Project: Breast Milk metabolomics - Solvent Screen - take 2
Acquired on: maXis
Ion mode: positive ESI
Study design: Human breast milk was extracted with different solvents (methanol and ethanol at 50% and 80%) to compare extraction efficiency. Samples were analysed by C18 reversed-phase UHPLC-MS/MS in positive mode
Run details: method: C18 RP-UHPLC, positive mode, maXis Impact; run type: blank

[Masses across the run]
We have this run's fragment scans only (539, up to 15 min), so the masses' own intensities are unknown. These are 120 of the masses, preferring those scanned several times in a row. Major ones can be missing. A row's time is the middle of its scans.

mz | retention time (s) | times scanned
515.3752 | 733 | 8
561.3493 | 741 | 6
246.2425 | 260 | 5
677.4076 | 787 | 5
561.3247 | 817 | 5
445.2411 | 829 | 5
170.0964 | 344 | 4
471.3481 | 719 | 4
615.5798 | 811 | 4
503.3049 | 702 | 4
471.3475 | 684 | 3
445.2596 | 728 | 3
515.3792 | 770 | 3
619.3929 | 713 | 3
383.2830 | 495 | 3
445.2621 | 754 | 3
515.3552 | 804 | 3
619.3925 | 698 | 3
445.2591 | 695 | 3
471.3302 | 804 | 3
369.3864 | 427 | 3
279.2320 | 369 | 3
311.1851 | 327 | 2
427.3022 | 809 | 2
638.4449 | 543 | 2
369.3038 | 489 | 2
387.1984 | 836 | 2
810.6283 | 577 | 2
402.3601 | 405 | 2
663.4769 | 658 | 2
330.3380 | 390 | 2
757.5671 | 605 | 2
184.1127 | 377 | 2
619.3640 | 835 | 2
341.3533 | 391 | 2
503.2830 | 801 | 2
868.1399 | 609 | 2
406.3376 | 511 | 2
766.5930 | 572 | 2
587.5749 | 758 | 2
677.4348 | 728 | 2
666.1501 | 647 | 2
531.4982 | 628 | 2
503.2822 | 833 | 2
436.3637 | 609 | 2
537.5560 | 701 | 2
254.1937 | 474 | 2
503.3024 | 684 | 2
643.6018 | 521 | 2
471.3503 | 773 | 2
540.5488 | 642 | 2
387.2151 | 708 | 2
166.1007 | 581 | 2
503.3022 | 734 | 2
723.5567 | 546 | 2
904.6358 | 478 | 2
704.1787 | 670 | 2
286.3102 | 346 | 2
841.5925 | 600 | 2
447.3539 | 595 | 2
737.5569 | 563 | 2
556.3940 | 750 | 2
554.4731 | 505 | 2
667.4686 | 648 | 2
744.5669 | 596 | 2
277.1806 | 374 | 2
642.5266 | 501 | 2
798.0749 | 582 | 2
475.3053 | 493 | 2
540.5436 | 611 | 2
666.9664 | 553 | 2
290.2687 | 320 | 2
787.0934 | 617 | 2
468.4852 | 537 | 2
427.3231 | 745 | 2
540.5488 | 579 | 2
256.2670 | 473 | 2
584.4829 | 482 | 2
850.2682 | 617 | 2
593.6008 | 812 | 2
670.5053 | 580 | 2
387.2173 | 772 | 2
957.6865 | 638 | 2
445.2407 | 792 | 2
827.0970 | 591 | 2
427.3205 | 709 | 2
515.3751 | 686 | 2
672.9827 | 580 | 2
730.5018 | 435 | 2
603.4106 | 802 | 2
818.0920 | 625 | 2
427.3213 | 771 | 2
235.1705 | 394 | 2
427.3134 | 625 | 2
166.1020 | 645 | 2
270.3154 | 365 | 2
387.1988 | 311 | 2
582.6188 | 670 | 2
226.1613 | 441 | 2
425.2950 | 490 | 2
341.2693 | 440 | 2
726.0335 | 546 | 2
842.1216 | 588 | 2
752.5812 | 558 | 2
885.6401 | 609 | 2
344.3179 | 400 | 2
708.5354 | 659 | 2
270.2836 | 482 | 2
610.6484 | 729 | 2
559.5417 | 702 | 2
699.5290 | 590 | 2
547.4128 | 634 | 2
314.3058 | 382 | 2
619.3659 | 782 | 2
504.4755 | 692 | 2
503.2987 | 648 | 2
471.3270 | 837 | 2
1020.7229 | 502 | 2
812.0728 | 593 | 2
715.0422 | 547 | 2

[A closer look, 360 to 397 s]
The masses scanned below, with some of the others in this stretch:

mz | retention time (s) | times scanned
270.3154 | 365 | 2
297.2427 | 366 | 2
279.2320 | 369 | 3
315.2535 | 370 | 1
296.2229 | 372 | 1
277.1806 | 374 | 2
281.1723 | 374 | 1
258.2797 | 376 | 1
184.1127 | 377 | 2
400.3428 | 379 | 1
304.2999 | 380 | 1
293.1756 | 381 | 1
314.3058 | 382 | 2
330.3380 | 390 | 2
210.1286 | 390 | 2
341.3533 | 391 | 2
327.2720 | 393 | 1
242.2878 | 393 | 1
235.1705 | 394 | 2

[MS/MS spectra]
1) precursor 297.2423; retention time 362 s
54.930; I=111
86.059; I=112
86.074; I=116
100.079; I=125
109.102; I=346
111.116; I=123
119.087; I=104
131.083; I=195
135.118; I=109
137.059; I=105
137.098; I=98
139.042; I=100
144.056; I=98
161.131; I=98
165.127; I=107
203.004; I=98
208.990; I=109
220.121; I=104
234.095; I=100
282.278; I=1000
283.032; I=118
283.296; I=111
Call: Small ions: 135.118 C10H15+, 111.116 C8H15+, 109.102 C8H13+, 86.059 C4H8NO+.

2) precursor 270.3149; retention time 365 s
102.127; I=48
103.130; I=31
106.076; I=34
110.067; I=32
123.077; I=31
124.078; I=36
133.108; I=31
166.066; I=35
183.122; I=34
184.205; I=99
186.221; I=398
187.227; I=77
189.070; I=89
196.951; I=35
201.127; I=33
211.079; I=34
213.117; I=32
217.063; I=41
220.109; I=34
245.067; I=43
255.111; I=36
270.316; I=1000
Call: Peaks explained: 186.221 C12H28N+, 184.205 C12H26N+, 102.127 C6H16N+. Best ion formula, uncertain: C18H40N+. Likely class: Organonitrogen compounds.

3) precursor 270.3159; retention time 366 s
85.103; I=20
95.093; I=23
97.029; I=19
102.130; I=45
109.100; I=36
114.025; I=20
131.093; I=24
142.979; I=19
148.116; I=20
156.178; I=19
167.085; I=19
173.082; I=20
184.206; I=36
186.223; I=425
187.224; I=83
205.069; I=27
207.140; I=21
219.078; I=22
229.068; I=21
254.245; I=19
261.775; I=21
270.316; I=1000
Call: Assigned product ions: 186.223 C12H28N+, 184.206 C12H26N+. Best ion formula, uncertain: C18H40N+. Likely class: Organonitrogen compounds.

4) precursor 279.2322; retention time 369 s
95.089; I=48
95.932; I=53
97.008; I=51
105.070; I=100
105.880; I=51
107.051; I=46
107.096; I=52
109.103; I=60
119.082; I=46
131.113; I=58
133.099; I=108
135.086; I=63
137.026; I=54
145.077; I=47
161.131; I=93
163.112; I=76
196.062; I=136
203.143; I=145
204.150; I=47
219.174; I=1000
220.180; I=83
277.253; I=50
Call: Best ion formula, uncertain: C18H31O2+.

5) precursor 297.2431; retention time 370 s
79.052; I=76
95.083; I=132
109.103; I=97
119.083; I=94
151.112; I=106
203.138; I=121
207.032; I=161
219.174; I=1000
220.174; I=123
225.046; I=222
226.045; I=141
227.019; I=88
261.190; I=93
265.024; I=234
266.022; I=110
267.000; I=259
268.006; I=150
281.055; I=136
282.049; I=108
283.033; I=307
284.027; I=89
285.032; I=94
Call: Fragment formulas: 219.174 C15H23O+, 151.112 C10H15O+, 109.103 C8H13+, 79.052 C6H7+. Best ion formula, uncertain: C18H33O3+. Some main peaks are unassigned, so the spectrum may be mixed.

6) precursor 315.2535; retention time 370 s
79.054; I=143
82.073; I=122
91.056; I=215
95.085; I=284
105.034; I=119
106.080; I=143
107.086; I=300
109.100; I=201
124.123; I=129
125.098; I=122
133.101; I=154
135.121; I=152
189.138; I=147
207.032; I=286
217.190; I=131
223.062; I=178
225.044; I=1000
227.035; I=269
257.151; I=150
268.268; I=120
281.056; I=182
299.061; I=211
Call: Small ions: 125.098 C8H13O+, 107.086 C8H11+.

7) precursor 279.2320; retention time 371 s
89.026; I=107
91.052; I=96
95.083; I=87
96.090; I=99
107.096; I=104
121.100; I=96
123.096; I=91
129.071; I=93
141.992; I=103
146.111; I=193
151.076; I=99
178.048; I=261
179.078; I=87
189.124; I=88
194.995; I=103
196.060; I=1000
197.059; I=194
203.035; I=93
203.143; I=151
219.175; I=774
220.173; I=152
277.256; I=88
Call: Best ion formula, uncertain: C18H31O2+. Some main peaks are unassigned, so the spectrum may be mixed.

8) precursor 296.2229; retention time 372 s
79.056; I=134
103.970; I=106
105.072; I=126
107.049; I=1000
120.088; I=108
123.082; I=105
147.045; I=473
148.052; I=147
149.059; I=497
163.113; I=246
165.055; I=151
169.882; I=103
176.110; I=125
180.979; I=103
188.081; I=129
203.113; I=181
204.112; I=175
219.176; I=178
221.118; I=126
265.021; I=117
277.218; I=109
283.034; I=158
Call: Peaks explained: 163.113 C11H15O+, 149.059 C9H9O2+, 147.045 C9H7O2+, 107.049 C7H7O+. Best ion formula, uncertain: C17H30NO3+.

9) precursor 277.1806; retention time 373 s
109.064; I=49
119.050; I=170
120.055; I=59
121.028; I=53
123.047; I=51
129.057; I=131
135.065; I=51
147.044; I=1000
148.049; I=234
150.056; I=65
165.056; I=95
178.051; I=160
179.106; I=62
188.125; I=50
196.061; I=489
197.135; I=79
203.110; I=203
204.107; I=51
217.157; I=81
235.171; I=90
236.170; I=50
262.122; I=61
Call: Best ion formula, uncertain: C17H25O3+. Some main peaks are unassigned, so the spectrum may be mixed.

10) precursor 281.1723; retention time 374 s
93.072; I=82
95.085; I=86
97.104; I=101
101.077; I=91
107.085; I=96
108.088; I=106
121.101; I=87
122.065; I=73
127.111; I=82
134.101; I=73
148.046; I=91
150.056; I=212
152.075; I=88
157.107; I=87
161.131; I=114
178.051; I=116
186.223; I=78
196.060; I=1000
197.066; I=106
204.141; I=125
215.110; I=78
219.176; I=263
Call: Best ion formula, uncertain: C16H25O4+. The call may need more than this one scan. Some main peaks are unassigned, so the spectrum may be mixed.

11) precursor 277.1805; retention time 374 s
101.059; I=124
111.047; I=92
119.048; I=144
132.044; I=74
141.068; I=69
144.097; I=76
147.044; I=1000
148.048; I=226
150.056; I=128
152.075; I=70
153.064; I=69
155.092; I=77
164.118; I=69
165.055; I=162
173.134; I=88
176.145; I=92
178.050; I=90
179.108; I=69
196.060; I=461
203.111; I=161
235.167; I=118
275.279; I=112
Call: The ion is C17H25O3+. Likely class: Cinnamic acids and derivatives.

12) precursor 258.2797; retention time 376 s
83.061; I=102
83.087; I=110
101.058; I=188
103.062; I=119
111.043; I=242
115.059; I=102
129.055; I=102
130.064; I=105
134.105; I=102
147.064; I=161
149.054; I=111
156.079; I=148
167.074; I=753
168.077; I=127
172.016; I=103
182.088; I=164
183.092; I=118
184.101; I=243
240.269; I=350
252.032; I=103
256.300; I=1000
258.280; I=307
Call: Losses from the precursor: H2O to 240.269.

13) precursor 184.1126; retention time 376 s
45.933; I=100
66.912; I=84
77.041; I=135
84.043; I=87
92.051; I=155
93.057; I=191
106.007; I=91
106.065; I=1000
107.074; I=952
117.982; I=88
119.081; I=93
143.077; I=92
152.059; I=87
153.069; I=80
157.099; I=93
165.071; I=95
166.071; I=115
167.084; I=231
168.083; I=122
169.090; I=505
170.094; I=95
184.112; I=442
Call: Candidate ion formulas, none certain: C13H14N+ 0.93. Top candidate: [M+H]+ of C13H13N. Under C13H14N+: assigned product ions: 167.084 C13H11+, 106.065 C7H8N+, 92.051 C6H6N+. Losses from the precursor: NH3 to 167.084, C6H6 to 106.065.

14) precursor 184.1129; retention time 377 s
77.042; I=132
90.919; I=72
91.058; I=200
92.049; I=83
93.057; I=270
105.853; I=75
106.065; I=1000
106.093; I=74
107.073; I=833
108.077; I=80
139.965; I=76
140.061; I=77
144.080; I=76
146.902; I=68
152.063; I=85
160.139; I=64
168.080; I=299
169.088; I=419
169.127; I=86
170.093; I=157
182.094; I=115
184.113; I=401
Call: [M+H]+ of C13H13N; a weak lead is 4-methyl-N-phenylaniline, Cc1ccc(Nc2ccccc2)cc1 or something close to it. Likely class: Benzene and substituted derivatives.

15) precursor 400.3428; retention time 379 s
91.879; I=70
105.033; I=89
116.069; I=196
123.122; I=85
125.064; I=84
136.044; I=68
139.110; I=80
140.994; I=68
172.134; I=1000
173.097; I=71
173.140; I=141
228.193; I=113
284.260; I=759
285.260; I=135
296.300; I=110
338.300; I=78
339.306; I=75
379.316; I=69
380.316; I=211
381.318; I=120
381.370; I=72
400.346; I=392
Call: Best ion formula, uncertain: C23H46NO4+.

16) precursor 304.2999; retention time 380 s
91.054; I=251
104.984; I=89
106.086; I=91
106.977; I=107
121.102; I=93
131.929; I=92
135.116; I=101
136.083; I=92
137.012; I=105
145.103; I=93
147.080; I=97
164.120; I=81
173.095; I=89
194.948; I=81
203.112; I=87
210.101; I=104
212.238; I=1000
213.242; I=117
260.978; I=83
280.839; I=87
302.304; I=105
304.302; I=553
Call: Peaks explained: 212.238 C14H30N+, 135.116 C10H15+, 121.102 C9H13+, 91.054 C7H7+. The ion is C21H38N+. Likely class: Benzene and substituted derivatives.

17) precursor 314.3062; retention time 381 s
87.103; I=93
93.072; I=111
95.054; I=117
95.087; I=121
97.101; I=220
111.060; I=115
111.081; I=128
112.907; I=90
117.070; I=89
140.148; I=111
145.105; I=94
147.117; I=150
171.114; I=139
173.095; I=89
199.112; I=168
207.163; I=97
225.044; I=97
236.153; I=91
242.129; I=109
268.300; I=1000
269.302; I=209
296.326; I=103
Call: Assigned ions: 268.300 C18H38N+, 147.117 C11H15+, 97.101 C7H13+. The ion is C19H40NO2+.

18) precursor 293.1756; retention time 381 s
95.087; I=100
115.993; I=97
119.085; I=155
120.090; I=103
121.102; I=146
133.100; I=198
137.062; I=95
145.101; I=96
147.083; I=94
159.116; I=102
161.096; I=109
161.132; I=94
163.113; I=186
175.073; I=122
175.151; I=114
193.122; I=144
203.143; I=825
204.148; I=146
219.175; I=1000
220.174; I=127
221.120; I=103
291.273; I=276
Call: Best ion formula, uncertain: C17H25O4+.

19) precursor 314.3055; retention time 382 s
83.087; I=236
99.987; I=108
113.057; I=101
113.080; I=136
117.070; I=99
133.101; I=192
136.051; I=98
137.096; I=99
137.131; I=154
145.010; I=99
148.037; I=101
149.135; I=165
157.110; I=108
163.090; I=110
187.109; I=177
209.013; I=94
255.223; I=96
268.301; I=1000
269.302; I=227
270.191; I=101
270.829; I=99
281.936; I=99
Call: Fragments: 268.301 C18H38N+, 83.087 C6H11+. Best ion formula, uncertain: C19H40NO2+.

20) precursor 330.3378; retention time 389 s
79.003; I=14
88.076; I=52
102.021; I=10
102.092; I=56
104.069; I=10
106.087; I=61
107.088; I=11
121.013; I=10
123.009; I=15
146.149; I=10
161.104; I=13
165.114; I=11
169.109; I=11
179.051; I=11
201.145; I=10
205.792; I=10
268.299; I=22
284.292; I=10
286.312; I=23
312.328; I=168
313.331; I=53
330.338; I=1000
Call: Best ion formula, uncertain: C20H44NO2+.

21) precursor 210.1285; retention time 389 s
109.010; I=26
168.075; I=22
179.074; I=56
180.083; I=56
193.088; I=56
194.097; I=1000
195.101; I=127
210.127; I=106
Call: Ion C15H16N+, likely [M+H]+ of C15H15N; structure open.
Candidates for C15H15N [M+H]+, with the chance of each: 9,9-dimethyl-10H-acridine, CC1(C)c2ccccc2Nc2ccccc21: 0.23 | 1,1,2-Trimethyl-1H-benzo[e]indole, CC1=Nc2ccc3ccccc3c2C1(C)C: 0.05 | not listed: 0.72

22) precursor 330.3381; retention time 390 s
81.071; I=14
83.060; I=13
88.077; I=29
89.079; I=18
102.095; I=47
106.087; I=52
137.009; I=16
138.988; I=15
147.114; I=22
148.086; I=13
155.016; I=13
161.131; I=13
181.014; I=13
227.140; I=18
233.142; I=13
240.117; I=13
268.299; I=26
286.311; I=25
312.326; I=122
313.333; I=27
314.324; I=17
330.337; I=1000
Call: Fragment formulas: 312.326 C20H42NO+, 106.087 C4H12NO2+, 88.077 C4H10NO+. Best ion formula, uncertain: C20H44NO2+.

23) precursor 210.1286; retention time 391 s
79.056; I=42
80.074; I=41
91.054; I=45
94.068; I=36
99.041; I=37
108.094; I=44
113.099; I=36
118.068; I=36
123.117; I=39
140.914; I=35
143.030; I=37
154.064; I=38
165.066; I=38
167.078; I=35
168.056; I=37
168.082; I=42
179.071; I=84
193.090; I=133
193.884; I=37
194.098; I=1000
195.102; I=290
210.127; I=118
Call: Fragments: 194.098 C14H12N+, 91.054 C7H7+. Ion C15H16N+, likely [M+H]+ of C15H15N; structure open.
Candidates for C15H15N [M+H]+, with the chance of each: 9,9-dimethyl-10H-acridine, CC1(C)c2ccccc2Nc2ccccc21: 0.22 | 1,1,2-Trimethyl-1H-benzo[e]indole, CC1=Nc2ccc3ccccc3c2C1(C)C: 0.05 | not listed: 0.73

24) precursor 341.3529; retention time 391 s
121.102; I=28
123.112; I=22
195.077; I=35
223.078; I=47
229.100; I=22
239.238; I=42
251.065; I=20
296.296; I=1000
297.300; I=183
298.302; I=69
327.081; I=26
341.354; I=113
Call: Peaks explained: 296.296 C19H38NO+, 239.238 C16H31O+. Best ion formula, uncertain: C21H45N2O+.
Candidates for C21H44N2O [M+H]+, with the chance of each: N-[3-(dimethylamino)propyl]hexadecanamide, CCCCCCCCCCCCCCCC(=O)NCCCN(C)C: 0.21 | N-[2-(dimethylamino)ethyl]heptadecanamide, CCCCCCCCCCCCCCCCC(=O)NCCN(C)C: 0.03 | not listed: 0.76

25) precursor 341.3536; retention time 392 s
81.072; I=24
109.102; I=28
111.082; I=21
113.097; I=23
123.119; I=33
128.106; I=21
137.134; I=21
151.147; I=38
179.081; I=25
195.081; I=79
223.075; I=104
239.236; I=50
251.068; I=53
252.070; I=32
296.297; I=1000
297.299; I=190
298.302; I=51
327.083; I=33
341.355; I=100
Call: Candidate ion formulas, none certain: C21H45N2O+ 0.18. Losses from the precursor: C2H7N to 296.297.

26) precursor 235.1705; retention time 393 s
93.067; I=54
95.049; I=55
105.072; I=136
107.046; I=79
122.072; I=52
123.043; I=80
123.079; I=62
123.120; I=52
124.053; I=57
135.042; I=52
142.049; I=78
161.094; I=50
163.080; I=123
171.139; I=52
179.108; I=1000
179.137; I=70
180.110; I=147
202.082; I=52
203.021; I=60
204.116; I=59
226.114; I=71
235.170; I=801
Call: Ion C15H23O2+, likely [M+H]+ of C15H22O2; structure open.

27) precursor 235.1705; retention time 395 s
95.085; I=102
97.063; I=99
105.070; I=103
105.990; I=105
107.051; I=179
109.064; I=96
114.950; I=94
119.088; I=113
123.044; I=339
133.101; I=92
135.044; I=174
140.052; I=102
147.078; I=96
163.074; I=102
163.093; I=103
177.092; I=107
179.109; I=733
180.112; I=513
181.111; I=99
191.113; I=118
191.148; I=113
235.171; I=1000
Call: Best ion formula, uncertain: C15H23O2+. A better scan would help confirm this. Some main peaks are unassigned, so the spectrum may be mixed.

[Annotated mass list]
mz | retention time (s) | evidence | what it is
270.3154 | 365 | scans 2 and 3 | tentatively C18H40N+
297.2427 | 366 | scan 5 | tentatively C18H33O3+ (the spectrum may be mixed)
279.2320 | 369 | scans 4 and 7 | tentatively C18H31O2+
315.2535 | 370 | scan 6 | not assigned
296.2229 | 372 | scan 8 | tentatively C17H30NO3+
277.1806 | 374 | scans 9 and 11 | tentatively C17H25O3+ (the spectrum may be mixed)
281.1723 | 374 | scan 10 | tentatively C16H25O4+ (the spectrum may be mixed)
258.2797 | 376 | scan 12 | not assigned
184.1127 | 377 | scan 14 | tentatively 4-methyl-N-phenylaniline or an isomer, C13H13N [M+H]+, usually a lab contaminant
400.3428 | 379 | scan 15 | tentatively C23H46NO4+
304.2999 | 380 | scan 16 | C21H38N+
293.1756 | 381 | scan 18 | tentatively C17H25O4+
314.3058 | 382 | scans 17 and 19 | C19H40NO2+
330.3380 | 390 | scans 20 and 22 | tentatively C20H44NO2+
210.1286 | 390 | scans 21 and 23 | probably C15H15N [M+H]+
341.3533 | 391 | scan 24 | tentatively C21H45N2O+
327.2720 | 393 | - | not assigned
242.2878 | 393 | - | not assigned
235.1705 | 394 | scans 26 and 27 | probably C15H22O2 [M+H]+